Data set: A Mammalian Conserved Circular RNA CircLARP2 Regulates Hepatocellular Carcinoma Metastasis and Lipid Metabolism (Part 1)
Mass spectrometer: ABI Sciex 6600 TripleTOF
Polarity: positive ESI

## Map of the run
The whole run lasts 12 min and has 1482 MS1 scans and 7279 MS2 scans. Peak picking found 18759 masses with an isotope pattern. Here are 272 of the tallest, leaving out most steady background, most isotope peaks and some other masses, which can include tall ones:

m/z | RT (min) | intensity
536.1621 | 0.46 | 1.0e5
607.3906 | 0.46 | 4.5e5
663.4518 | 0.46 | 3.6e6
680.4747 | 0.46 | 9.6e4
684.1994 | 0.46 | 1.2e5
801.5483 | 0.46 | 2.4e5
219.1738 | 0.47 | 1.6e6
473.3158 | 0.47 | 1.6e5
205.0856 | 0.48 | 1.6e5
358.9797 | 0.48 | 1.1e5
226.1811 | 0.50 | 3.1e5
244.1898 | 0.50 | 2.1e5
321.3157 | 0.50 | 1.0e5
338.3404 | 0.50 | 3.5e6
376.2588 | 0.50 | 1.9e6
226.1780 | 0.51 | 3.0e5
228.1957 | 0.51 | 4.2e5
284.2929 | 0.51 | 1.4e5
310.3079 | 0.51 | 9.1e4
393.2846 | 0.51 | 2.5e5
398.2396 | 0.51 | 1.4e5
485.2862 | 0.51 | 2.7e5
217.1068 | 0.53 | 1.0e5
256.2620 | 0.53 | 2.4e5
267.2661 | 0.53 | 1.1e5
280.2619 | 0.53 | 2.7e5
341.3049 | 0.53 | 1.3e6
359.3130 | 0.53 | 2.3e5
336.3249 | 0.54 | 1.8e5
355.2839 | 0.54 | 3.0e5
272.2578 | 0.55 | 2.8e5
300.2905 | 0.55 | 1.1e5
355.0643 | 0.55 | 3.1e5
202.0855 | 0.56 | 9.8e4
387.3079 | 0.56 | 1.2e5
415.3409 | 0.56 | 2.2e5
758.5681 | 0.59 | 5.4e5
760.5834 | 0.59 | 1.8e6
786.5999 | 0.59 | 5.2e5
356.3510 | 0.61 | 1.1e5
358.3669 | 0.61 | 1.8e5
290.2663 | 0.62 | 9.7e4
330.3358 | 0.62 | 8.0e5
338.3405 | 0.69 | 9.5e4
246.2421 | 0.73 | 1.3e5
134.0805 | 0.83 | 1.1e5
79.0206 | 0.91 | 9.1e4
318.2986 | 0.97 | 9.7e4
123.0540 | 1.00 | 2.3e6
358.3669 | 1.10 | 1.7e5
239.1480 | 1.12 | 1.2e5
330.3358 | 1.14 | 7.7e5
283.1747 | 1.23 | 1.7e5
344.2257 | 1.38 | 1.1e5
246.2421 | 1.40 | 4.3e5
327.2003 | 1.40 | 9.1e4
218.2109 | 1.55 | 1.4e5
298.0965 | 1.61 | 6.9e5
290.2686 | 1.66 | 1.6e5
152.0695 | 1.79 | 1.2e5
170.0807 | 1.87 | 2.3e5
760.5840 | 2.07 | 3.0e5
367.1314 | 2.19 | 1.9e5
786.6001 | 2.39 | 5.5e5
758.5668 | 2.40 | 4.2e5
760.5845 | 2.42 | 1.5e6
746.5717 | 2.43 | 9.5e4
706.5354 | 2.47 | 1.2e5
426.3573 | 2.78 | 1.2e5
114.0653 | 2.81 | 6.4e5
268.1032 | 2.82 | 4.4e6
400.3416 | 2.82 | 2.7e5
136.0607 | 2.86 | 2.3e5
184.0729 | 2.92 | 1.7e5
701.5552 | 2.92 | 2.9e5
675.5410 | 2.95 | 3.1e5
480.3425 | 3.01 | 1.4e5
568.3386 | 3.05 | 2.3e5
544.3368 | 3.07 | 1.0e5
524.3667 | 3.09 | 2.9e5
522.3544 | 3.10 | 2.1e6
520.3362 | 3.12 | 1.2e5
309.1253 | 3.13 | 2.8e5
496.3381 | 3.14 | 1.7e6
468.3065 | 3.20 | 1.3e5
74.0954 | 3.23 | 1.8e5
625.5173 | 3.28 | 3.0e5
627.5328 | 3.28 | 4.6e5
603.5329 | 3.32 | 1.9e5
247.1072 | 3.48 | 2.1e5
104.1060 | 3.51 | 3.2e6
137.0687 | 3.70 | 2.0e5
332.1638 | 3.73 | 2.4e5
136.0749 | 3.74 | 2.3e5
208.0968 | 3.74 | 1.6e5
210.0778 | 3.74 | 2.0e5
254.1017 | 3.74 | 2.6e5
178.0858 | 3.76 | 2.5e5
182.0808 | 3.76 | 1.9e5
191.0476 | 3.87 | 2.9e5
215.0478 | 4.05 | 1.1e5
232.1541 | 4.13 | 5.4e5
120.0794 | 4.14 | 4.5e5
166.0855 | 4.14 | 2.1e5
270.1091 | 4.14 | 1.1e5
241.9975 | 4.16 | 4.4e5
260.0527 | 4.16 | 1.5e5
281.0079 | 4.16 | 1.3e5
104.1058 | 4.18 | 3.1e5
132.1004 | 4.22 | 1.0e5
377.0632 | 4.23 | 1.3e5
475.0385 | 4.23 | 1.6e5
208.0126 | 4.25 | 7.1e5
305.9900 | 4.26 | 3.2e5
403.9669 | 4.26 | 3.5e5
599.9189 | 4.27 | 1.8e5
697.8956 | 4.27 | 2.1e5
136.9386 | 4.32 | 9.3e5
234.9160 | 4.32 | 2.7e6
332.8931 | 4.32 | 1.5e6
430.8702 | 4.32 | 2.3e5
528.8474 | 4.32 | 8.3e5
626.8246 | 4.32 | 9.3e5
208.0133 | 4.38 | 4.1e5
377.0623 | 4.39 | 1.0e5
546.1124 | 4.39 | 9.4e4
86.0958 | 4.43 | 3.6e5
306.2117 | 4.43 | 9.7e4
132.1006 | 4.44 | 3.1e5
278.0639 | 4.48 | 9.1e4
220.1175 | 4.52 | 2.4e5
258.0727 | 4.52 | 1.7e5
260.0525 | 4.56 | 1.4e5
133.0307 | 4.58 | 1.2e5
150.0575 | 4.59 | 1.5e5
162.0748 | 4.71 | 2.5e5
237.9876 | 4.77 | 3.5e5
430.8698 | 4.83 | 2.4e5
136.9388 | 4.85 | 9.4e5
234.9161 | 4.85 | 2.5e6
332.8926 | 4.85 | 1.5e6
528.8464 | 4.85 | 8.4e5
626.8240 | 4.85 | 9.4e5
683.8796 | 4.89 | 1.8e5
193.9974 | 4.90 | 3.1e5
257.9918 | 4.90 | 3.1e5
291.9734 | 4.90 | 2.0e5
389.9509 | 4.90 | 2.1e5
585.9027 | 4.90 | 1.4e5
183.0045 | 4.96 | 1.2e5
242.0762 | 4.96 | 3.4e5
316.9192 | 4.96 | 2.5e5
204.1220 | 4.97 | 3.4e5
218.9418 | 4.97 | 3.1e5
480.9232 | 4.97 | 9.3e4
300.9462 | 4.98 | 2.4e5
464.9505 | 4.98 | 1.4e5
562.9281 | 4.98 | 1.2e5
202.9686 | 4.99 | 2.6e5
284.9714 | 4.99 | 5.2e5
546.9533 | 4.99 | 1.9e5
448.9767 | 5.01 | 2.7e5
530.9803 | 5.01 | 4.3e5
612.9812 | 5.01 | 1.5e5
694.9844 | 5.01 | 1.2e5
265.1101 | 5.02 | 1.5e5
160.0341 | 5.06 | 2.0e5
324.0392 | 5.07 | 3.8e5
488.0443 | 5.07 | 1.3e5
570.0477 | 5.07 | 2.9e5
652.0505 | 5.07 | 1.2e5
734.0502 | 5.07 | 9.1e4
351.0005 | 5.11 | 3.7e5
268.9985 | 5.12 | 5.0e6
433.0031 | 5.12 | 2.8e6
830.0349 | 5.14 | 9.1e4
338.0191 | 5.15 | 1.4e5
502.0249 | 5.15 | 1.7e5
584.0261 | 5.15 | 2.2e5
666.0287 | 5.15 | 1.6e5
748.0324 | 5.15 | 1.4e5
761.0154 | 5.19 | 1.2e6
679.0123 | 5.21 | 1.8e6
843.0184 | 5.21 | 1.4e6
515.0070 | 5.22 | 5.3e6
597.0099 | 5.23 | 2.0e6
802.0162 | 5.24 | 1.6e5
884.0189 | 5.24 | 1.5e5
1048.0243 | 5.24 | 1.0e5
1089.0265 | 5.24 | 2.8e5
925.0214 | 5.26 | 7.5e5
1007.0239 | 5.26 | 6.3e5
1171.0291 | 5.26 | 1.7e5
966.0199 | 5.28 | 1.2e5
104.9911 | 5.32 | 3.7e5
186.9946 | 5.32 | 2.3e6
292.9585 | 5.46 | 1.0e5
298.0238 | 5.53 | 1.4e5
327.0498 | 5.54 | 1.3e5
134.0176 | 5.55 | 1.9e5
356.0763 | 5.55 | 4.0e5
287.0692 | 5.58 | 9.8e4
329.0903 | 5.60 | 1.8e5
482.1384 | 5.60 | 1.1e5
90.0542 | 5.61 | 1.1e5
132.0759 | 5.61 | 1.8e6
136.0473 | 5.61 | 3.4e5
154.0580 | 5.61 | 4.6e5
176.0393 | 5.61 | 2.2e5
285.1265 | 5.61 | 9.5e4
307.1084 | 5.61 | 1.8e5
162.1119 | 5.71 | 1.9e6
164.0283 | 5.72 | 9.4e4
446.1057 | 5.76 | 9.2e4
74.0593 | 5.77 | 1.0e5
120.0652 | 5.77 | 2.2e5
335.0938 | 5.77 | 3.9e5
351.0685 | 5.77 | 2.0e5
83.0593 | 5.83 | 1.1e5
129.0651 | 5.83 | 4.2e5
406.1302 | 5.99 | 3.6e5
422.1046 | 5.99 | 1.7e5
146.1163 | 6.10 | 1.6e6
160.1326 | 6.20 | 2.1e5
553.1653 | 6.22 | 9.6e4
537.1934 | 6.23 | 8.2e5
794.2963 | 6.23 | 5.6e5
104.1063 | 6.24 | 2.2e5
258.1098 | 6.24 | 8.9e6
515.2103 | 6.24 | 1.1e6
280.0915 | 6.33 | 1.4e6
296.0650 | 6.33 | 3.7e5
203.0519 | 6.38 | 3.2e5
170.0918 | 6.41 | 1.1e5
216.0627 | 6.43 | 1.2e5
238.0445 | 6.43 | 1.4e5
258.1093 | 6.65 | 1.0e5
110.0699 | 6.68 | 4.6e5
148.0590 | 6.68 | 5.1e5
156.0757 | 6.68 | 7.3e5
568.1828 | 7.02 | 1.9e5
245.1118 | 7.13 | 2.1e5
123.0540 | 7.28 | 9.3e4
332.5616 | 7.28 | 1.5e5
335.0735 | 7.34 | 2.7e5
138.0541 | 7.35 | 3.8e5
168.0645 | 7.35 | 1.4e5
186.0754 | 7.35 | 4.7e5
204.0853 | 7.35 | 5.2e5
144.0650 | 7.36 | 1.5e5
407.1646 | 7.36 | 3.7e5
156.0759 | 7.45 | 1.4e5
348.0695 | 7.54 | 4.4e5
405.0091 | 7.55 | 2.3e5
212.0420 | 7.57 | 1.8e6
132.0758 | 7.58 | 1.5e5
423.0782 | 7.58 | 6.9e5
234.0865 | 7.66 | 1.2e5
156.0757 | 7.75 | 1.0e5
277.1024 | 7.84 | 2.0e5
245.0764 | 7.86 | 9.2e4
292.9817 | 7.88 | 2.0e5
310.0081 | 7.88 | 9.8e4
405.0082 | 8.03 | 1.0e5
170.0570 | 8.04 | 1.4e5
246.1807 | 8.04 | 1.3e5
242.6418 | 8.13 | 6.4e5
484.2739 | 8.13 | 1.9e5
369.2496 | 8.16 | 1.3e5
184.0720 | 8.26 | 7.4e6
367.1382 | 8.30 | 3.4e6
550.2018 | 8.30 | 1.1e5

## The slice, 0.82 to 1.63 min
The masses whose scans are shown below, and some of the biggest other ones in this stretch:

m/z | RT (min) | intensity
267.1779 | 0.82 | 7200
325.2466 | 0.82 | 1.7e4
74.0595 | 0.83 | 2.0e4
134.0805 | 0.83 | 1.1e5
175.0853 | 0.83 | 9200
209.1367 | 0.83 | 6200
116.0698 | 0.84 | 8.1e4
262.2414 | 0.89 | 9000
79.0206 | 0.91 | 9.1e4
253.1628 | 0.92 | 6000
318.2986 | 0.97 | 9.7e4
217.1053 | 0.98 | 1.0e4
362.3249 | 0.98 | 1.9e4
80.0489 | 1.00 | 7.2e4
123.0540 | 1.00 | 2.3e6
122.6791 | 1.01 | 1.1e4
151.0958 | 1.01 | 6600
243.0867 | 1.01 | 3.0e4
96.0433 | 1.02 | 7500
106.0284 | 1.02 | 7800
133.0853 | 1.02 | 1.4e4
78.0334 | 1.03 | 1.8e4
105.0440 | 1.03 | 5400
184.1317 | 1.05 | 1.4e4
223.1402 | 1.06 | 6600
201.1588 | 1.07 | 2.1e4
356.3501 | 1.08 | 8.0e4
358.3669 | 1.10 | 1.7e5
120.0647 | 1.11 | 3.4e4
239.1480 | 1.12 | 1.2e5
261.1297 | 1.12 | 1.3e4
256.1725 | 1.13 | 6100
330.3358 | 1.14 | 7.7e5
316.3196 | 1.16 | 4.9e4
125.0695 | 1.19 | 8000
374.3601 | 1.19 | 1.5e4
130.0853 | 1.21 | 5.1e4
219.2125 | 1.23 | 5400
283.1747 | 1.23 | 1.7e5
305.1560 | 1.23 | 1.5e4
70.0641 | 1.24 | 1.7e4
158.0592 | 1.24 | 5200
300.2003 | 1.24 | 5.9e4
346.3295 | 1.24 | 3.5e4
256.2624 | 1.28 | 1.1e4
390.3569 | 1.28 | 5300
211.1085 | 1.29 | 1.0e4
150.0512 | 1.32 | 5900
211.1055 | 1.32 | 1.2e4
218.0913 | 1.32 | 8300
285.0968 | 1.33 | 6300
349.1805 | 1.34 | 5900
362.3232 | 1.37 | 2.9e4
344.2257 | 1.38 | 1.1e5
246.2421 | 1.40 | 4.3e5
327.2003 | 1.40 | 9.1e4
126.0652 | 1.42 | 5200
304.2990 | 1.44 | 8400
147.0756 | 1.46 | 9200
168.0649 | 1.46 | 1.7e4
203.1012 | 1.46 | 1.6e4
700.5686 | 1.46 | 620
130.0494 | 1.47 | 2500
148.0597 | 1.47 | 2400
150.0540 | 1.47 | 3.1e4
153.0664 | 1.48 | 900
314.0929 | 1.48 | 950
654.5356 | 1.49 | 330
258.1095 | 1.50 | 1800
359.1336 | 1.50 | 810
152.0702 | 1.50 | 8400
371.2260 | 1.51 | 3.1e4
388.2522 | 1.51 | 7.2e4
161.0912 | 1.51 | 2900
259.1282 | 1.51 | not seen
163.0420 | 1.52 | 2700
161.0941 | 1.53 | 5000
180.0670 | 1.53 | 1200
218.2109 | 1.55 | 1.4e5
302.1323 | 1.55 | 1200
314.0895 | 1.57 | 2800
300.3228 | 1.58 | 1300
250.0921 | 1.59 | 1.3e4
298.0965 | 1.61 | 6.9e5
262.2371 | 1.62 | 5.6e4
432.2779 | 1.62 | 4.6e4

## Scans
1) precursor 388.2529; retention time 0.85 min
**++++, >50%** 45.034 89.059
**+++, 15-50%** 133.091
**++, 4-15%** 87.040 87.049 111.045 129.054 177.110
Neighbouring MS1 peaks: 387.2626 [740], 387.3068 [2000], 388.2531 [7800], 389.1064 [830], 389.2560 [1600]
[M+NH4]+ of C16H34O9, probably Octaethylene glycol, OCCOCCOCCOCCOCCOCCOCCOCCO. Likely class: Organooxygen compounds. A better scan would help confirm this.
Candidates for C16H34O9 [M+NH4]+, with the chance of each: Octaethylene glycol, OCCOCCOCCOCCOCCOCCOCCOCCO: 0.85 | something else: 0.15
Peaks: 129.054: C6H9O3+ | 111.045: C6H7O2+ | 89.059: C4H9O2+ from *CCOCCO | 45.034: C2H5O+

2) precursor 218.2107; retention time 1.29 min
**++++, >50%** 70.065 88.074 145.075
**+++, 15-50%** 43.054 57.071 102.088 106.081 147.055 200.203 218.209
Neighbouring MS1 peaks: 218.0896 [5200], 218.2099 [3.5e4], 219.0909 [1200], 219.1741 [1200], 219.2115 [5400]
Ion C12H28NO2+, likely [M+H]+ of C12H27NO2; structure open. Some main peaks are unassigned, so the spectrum may be mixed.

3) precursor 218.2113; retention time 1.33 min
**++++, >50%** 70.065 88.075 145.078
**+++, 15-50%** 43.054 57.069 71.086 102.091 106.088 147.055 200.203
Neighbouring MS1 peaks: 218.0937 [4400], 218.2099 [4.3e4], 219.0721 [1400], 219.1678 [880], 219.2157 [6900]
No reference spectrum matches. No confident formula. Small ions: 88.075 C4H10NO+, 71.086 C5H11+, 57.069 C4H9+, 43.054 C3H7+.

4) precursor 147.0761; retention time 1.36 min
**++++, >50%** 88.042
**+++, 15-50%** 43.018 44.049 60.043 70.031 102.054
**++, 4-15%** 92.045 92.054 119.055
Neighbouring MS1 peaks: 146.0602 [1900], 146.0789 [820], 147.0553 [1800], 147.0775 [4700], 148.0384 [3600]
Ion formula C5H11N2O3+; adduct and structure open. A better scan would help confirm this. Some main peaks are unassigned, so the spectrum may be mixed.

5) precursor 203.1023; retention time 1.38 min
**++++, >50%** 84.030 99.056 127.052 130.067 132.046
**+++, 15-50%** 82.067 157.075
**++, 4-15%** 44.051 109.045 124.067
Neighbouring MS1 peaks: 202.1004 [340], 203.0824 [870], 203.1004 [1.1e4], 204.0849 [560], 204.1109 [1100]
Ion formula probably C8H15N2O4+. This spectrum alone may not be enough to confirm it.
Peaks: 132.046: C8H6NO+ | 99.056: C4H7N2O+

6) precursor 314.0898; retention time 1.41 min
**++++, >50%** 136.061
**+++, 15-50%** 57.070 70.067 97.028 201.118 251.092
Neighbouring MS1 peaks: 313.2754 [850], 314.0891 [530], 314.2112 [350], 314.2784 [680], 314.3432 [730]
[M+H]+ of C11H15N5O4S; a weak lead is 5'-Deoxy-5'-(methylsulfinyl)adenosine, C[S+]([O-])CC1OC(n2cnc3c(N)ncnc32)C(O)C1O or something close to it. A better scan would help confirm this. The spectrum may be mixed.
Peaks: 97.028: C5H5O2+ | 57.070: C4H9+

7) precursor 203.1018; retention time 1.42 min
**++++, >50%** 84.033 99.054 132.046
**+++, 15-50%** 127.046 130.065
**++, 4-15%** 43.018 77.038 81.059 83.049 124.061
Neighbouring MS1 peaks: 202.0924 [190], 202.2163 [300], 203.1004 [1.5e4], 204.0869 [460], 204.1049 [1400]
Ion formula probably C8H15N2O4+. This ion alone may not settle the call.
Peaks: 132.046: C8H6NO+ | 124.061: C3H10NO4+ | 99.054: C4H7N2O+ | 83.049: C5H7O+ | 77.038: C6H5+ | 43.018: C2H3O+

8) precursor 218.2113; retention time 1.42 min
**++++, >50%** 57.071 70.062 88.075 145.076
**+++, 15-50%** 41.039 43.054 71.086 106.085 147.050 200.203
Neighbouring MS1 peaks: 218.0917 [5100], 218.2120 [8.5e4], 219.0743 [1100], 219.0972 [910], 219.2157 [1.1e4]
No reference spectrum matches. No confident formula. Small ions: 106.085 C4H12NO2+, 88.075 C4H10NO+, 71.086 C5H11+, 57.071 C4H9+, 43.054 C3H7+.

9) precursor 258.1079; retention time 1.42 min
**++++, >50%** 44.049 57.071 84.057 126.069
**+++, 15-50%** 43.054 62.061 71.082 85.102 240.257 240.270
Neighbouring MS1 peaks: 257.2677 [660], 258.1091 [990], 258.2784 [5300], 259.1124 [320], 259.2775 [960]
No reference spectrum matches. No confident formula. Small ions: 62.061 C2H8NO+, 57.071 C4H9+, 44.049 C2H6N+, 43.054 C3H7+. The spectrum may be mixed.

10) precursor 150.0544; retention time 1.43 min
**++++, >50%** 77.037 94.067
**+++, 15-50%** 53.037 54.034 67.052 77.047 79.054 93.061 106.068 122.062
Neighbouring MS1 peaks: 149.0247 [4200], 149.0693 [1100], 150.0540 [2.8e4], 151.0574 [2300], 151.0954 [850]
Ion formula C8H8NO2+; adduct and structure open. Some main peaks are unassigned, so the spectrum may be mixed.

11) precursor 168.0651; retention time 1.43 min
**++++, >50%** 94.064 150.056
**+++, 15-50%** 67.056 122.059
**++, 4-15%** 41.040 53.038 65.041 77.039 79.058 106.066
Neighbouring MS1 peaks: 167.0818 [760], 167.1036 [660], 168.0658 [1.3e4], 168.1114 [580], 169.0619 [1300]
Ion C8H10NO3+, likely [M+H]+ of C8H9NO3; structure open. Likely class: Pyridines and derivatives.
Candidates for C8H9NO3 [M+H]+, with the chance of each: Pyridoxal, Cc1ncc(CO)c(C=O)c1O: 0.28 | 3-hydroxy-5-(hydroxymethyl)-4-methylpyridine-2-carbaldehyde, Cc1c(CO)cnc(C=O)c1O: 0.09 | 4,6-dimethyl-2-oxo-1H-pyridine-3-carboxylic acid, Cc1cc(C)c(C(=O)O)c(=O)[nH]1: 0.04 | something else: 0.59
Peaks: 150.056: C8H8NO2+ | 122.059: C7H8NO+ | 106.066: C7H8N+ | 94.064: C6H8N+ | 77.039: C6H5+ | 53.038: C4H5+ | 41.040: C3H5+

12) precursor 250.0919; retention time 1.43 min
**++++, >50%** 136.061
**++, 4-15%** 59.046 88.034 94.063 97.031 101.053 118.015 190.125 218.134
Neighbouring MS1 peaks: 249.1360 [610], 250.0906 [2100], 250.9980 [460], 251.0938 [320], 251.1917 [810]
Ion C10H12N5O3+, likely [M+H]+ of C10H11N5O3; structure open. A better scan would help confirm this.
Candidates for C10H11N5O3 [M+H]+, with the chance of each: Nc1ncnc2c1ncn2C1OC(CO)C=C1O: 0.09 | Nc1ncnc2c1ncn2C1C=C(O)C(CO)O1 (in silico): 0.05 | Nc1ncnc2c1ncn2C1OC(CO)C2OC21: 0.03 | something else: 0.83
Peaks: 136.061: C5H6N5+

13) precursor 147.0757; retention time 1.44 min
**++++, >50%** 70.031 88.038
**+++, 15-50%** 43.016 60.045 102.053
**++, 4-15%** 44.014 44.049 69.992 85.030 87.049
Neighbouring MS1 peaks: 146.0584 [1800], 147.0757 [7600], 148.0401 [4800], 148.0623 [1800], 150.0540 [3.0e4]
Ion C5H11N2O3+, likely [M+H]+ of C5H10N2O3; structure open.
Peaks: 88.038: C3H6NO2+ | 69.992: C2NO2+ | 60.045: C2H6NO+ | 44.049: C2H6N+ | 44.014: CH2NO+

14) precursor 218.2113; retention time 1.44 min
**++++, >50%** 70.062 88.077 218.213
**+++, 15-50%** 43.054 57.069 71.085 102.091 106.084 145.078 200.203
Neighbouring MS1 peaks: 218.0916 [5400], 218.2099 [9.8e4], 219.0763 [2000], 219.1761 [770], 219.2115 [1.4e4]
Ion formula C12H28NO2+; adduct and structure open. A better scan would help confirm this. Some main peaks are unassigned, so the spectrum may be mixed.

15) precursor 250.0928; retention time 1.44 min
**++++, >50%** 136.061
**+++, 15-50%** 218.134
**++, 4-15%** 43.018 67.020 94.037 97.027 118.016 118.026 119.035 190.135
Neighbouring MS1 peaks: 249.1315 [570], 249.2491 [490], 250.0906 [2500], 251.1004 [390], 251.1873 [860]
Ion C10H12N5O3+, likely [M+H]+ of C10H11N5O3; structure open.
Candidates for C10H11N5O3 [M+H]+, with the chance of each: Nc1ncnc2c1ncn2C1C=C(O)C(CO)O1 (in silico): 0.12 | Nc1ncnc2c1ncn2C1OC(CO)C=C1O: 0.08 | Nc1ncnc2c1ncn2C1OC(CO)C2OC21: 0.04 | something else: 0.76
Peaks: 136.061: C5H6N5+ | 119.035: C5H3N4+ | 43.018: C2H3O+

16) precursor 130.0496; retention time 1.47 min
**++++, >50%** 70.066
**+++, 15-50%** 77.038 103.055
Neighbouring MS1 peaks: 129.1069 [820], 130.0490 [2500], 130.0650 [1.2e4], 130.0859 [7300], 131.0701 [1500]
Elutes with scan 13, and together they fit one molecule, C5H10N2O3, as [M+H]+ there and [M+H-NH3]+ here. That would make the ion C5H8NO3+.

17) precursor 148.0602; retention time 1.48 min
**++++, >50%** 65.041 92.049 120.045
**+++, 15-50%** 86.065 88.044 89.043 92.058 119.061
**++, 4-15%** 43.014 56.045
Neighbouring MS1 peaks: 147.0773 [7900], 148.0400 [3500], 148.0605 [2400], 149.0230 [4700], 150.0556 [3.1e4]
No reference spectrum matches. No confident formula. The spectrum may be mixed.

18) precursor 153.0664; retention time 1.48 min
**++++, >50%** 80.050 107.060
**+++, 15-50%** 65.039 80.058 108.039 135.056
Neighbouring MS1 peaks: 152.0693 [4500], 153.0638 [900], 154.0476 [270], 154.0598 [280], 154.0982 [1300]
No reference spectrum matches. No confident formula. Mass differences fit H2O to 135.056. Small ions: 80.050 C5H6N+, 65.039 C5H5+.

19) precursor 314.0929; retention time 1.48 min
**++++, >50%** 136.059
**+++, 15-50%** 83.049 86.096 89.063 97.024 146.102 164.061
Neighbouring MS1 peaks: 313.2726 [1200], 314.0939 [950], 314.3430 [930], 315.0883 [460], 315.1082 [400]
Tentatively 5'-Deoxy-5'-(methylsulfinyl)adenosine, C[S+]([O-])CC1OC(n2cnc3c(N)ncnc32)C(O)C1O (C11H15N5O4S, [M+H]+). Likely class: 5'-deoxyribonucleosides. The spectrum may be mixed.
Candidates for C11H15N5O4S [M+H]+, with the chance of each: 5'-Deoxy-5'-(methylsulfinyl)adenosine, C[S+]([O-])CC1OC(n2cnc3c(N)ncnc32)C(O)C1O: 0.67 | something else: 0.33
Peaks: 86.096: C5H12N+ | 83.049: C5H7O+

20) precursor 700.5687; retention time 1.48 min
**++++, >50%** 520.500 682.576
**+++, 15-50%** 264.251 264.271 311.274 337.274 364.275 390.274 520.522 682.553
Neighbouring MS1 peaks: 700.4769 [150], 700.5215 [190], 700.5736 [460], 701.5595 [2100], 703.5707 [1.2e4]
Ion formula probably C40H78NO8+. This ion alone may not settle the call.

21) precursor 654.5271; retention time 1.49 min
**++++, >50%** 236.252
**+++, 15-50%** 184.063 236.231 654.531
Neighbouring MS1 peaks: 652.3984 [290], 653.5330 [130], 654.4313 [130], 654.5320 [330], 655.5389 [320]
Ion formula probably C38H72NO7+.

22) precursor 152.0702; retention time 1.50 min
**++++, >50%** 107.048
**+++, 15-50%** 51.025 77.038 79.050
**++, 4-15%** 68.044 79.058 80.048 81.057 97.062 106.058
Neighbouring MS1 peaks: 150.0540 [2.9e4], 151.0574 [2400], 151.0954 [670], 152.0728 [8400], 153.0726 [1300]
Ion C8H10NO2+, likely [M+H]+ of C8H9NO2; structure open.
Candidates for C8H9NO2 [M+H]+, with the chance of each: 4-Hydroxyphenylacetamide, NC(=O)Cc1ccc(O)cc1: 0.21 | something else: 0.79
Peaks: 107.048: C7H7O+ | 80.048: C5H6N+ | 77.038: C6H5+

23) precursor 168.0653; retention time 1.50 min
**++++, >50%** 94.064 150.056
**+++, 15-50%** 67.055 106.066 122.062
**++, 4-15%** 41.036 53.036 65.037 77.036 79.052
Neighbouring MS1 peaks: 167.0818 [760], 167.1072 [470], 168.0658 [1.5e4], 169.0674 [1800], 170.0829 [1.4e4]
Ion C8H10NO3+, likely [M+H]+ of C8H9NO3; structure open. Likely class: Pyridines and derivatives.
Candidates for C8H9NO3 [M+H]+, with the chance of each: Pyridoxal, Cc1ncc(CO)c(C=O)c1O: 0.14 | something else: 0.86
Peaks: 150.056: C8H8NO2+ | 106.066: C7H8N+ | 94.064: C6H8N+ | 67.055: C5H7+

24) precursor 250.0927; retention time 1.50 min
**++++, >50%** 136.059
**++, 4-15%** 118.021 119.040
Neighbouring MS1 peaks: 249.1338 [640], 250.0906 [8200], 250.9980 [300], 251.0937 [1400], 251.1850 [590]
Ion C10H12N5O3+, likely [M+H]+ of C10H11N5O3; structure open. A better scan would help confirm this.
Candidates for C10H11N5O3 [M+H]+, with the chance of each: Nc1ncnc2c1ncn2C1OC(CO)C=C1O: 0.09 | Nc1ncnc2c1ncn2C1C=C(O)C(CO)O1 (in silico): 0.05 | Nc1ncnc2c1ncn2C1OC(CO)C2OC21: 0.03 | something else: 0.83

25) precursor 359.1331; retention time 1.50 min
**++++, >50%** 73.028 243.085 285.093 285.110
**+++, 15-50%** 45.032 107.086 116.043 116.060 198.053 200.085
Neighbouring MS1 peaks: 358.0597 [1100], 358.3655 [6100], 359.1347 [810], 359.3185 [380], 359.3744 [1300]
Ion C17H19N4O5+, likely [M+H]+ of C17H18N4O5; structure open. A better scan would help confirm this. The spectrum may be mixed.
Candidates, with the chance of each: CC(=O)C(O)C(O)Cn1c2nc(=O)[nH]c(=O)c-2nc2cc(C)c(C)cc21 as [M+H]+: 0.12 | Cc1cc2nc3c(=O)[nH]c(=O)nc-3n(CC3OCC(O)C3O)c2cc1C as [M+H]+: 0.11 | Riboflavin, Cc1cc2nc3c(=O)[nH]c(=O)nc-3n(CC(O)C(O)C(O)CO)c2cc1C as [M+H-H2O]+: 0.04 | Cc1cc2nc3c(=O)[nH]c(=O)nc-3n(CC(O)C3COCO3)c2cc1C as [M+H]+: 0.03 | something else: 0.70
Peaks: 107.086: C8H11+ | 73.028: C3H5O2+

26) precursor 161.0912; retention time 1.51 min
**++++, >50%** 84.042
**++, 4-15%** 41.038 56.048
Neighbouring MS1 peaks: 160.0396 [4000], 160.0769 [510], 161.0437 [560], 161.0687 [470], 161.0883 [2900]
Ion formula C6H13N2O3+; adduct and structure open. This ion alone may not settle the call. Some main peaks are unassigned, so the spectrum may be mixed.

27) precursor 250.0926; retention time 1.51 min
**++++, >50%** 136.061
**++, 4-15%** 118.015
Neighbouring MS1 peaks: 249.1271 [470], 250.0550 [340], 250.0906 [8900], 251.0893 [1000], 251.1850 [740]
Ion formula C10H12N5O3+; adduct and structure open.
Peaks: 136.061: C5H6N5+

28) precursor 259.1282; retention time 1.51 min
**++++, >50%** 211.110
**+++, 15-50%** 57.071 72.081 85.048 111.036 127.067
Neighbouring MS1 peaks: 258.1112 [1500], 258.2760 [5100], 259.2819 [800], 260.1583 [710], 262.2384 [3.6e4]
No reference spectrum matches. No confident formula. Small ions: 72.081 C4H10N+, 57.071 C4H9+.

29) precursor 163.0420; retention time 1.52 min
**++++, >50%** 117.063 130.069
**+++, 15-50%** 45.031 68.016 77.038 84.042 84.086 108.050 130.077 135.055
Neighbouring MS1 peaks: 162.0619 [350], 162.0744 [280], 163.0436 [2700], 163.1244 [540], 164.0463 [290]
Ion formula C6H11O3S+; adduct and structure open. This ion alone may not settle the call. Some main peaks are unassigned, so the spectrum may be mixed.

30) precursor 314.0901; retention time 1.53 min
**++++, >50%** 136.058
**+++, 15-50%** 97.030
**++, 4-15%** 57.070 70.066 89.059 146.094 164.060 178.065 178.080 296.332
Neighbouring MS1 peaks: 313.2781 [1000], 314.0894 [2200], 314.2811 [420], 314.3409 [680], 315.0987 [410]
[M+H]+ of C11H15N5O4S; a weak lead is 5'-Deoxy-5'-(methylsulfinyl)adenosine, C[S+]([O-])CC1OC(n2cnc3c(N)ncnc32)C(O)C1O or something close to it. A better scan would help confirm this.
Peaks: 178.065: C5H12N3O2S+ | 89.059: C4H9O2+ | 70.066: C4H8N+ | 57.070: C4H9+

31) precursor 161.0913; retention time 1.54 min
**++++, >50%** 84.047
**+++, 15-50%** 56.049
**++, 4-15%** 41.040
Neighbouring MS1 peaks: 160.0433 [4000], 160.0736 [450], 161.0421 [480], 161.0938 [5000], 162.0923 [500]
Ion formula C6H13N2O3+; adduct and structure open. This ion alone may not settle the call. Some main peaks are unassigned, so the spectrum may be mixed.

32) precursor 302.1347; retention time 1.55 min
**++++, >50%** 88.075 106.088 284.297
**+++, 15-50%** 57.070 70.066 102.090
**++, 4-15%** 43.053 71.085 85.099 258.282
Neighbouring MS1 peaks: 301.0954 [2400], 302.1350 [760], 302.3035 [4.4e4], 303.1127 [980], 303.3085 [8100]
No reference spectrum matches. No confident formula. Small ions: 88.075 C4H10NO+, 71.085 C5H11+, 70.066 C4H8N+, 57.070 C4H9+. Commonly read as 70.066 (proline immonium), though other structures fit. The spectrum may be mixed.

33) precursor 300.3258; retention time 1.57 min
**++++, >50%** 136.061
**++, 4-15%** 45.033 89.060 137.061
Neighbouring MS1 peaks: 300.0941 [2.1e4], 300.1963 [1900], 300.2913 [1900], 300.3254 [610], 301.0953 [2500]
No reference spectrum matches. No confident formula. Small ions: 89.060 C4H9O2+, 45.033 C2H5O+. The spectrum may be mixed.

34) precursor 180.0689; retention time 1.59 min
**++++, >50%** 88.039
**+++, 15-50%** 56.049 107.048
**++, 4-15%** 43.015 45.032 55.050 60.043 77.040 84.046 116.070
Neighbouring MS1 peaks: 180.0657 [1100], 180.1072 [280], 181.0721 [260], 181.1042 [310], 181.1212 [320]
Ion C6H14NO3S+, likely [M+H]+ of C6H13NO3S; structure open. Likely class: Carboxylic acids and derivatives.
Candidates for C6H13NO3S [M+H]+, with the chance of each: 2-(methylamino)-4-methylsulfinylbutanoic acid, CNC(CC[S+](C)[O-])C(=O)O: 0.11 | something else: 0.89
Peaks: 116.070: C5H10NO2+ | 88.039: C3H6NO2+ | 84.046: C4H6NO+ | 77.040: C3H9S+ | 56.049: C3H6N+ | 45.032: C2H5O+

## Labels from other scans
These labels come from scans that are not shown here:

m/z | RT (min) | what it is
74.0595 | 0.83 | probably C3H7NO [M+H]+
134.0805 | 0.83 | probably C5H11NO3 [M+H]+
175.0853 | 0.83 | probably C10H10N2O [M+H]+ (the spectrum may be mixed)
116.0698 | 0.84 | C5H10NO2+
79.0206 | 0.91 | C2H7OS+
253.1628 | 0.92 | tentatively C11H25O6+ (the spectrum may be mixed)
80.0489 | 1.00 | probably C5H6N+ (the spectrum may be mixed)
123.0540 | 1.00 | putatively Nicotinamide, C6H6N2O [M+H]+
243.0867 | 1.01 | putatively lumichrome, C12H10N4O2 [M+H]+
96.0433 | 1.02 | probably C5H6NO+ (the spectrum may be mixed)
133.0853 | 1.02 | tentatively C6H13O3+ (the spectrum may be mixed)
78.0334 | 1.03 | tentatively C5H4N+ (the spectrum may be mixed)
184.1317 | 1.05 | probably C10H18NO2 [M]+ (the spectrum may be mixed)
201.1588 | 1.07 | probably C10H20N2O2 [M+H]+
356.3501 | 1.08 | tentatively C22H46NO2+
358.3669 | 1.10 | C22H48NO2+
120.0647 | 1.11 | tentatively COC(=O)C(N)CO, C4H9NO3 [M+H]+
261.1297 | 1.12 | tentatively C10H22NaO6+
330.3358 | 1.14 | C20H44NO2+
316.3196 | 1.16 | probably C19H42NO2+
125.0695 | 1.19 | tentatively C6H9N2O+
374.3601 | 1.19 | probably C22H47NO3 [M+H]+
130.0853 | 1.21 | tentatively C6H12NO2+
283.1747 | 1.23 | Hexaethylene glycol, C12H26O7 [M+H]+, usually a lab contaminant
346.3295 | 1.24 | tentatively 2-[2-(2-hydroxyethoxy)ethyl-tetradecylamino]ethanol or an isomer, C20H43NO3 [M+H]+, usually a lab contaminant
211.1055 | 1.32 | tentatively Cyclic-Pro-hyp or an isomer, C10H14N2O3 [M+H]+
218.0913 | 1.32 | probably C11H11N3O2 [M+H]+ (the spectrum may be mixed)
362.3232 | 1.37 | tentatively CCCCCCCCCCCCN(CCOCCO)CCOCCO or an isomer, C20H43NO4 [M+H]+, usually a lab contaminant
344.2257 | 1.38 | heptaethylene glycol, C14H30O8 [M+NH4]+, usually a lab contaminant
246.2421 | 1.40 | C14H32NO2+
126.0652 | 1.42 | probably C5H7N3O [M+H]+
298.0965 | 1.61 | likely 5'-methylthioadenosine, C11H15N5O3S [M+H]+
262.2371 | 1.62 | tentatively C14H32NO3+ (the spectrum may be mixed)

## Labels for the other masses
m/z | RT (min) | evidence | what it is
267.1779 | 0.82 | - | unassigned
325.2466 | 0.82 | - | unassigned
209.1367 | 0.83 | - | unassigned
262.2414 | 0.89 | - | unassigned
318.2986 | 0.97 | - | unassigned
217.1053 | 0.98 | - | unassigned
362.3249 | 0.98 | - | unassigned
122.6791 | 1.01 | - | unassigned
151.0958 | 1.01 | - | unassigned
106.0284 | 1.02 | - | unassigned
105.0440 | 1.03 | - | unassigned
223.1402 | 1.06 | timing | probably [M+Na]+ of the molecule that gives 201.1588 (C10H20N2O2)
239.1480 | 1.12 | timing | probably [M+H]+ of the molecule that gives 261.1297 (tentatively C10H22O6)
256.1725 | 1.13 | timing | probably [M+NH4]+ of the molecule that gives 261.1297 (tentatively C10H22O6)
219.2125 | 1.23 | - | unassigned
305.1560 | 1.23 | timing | probably [M+Na]+ of the molecule that gives 283.1747 (Hexaethylene glycol), usually a lab contaminant
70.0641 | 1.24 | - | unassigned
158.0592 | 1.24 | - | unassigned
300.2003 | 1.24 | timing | probably [M+NH4]+ of the molecule that gives 283.1747 (Hexaethylene glycol), usually a lab contaminant
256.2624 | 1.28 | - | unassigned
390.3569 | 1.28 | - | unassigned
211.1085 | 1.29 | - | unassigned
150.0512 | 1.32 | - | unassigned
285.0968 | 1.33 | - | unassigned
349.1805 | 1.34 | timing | probably [M+Na]+ of the molecule that gives 344.2257 (heptaethylene glycol), usually a lab contaminant
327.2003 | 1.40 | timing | probably [M+H]+ of the molecule that gives 344.2257 (heptaethylene glycol), usually a lab contaminant
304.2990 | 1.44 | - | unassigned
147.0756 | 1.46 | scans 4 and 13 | probably C5H10N2O3 [M+H]+
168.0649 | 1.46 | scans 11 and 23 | probably C8H9NO3 [M+H]+
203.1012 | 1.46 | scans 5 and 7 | tentatively C8H15N2O4+
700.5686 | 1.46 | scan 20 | tentatively C40H78NO8+
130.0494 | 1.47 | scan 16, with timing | probably [M+H-NH3]+ of the molecule that gives 147.0756 (C5H10N2O3)
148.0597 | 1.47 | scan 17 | unassigned
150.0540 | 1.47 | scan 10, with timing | probably [M+H-H2O]+ of the molecule that gives 168.0649 (C8H9NO3)
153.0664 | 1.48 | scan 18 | unassigned
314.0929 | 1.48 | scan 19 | tentatively 5'-Deoxy-5'-(methylsulfinyl)adenosine, C11H15N5O4S [M+H]+ (the spectrum may be mixed)
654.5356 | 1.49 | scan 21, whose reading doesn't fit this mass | unassigned
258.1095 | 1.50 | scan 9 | unassigned
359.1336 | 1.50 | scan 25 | probably C17H18N4O5 [M+H]+ (the spectrum may be mixed)
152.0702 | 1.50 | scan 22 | probably C8H9NO2 [M+H]+
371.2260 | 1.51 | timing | probably [M+H]+ of the molecule that gives 388.2522 (likely Octaethylene glycol), usually a lab contaminant
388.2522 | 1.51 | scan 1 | likely Octaethylene glycol, C16H34O9 [M+NH4]+, usually a lab contaminant
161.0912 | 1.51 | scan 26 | probably C6H13N2O3+ (the spectrum may be mixed)
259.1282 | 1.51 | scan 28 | unassigned
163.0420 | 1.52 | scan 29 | probably C6H11O3S+ (the spectrum may be mixed)
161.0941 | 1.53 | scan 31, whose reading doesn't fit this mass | unassigned
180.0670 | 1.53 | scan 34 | probably C6H13NO3S [M+H]+
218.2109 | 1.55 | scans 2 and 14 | probably C12H27NO2 [M+H]+ (the spectrum may be mixed)
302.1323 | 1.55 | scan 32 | unassigned
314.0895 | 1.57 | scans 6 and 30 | tentatively 5'-Deoxy-5'-(methylsulfinyl)adenosine or an isomer, C11H15N5O4S [M+H]+ (the spectrum may be mixed)
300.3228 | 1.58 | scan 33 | unassigned
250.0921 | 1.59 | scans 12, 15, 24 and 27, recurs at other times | probably C10H11N5O3 [M+H]+ (perhaps background, or a peak's tail)
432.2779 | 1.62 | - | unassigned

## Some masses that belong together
- At 1.07 min, 2 masses probably come from one molecule, C10H20N2O2: 201.1588 [M+H]+ and 223.1402 [M+Na]+.
- At 1.12 min, 3 masses probably come from one molecule, C10H22O6: 261.1297 [M+Na]+, 239.1480 [M+H]+ and 256.1725 [M+NH4]+.
- At 1.23 min, 3 masses probably come from one molecule, Hexaethylene glycol (C12H26O7), usually a lab contaminant: 283.1747 [M+H]+, 305.1560 [M+Na]+ and 300.2003 [M+NH4]+.
- At 1.38 min, 3 masses probably come from one molecule, heptaethylene glycol (C14H30O8), usually a lab contaminant: 344.2257 [M+NH4]+, 327.2003 [M+H]+ and 349.1805 [M+Na]+.
- At 1.46 min, 2 masses probably come from one molecule, C8H9NO3: 168.0649 [M+H]+ and 150.0540 [M+H-H2O]+.
- At 1.46 min, 2 masses probably come from one molecule, C5H10N2O3: 147.0756 [M+H]+ and 130.0494 [M+H-NH3]+.
- At 1.51 min, 2 masses probably come from one molecule, likely Octaethylene glycol (C16H34O9), usually a lab contaminant: 388.2522 [M+NH4]+ and 371.2260 [M+H]+.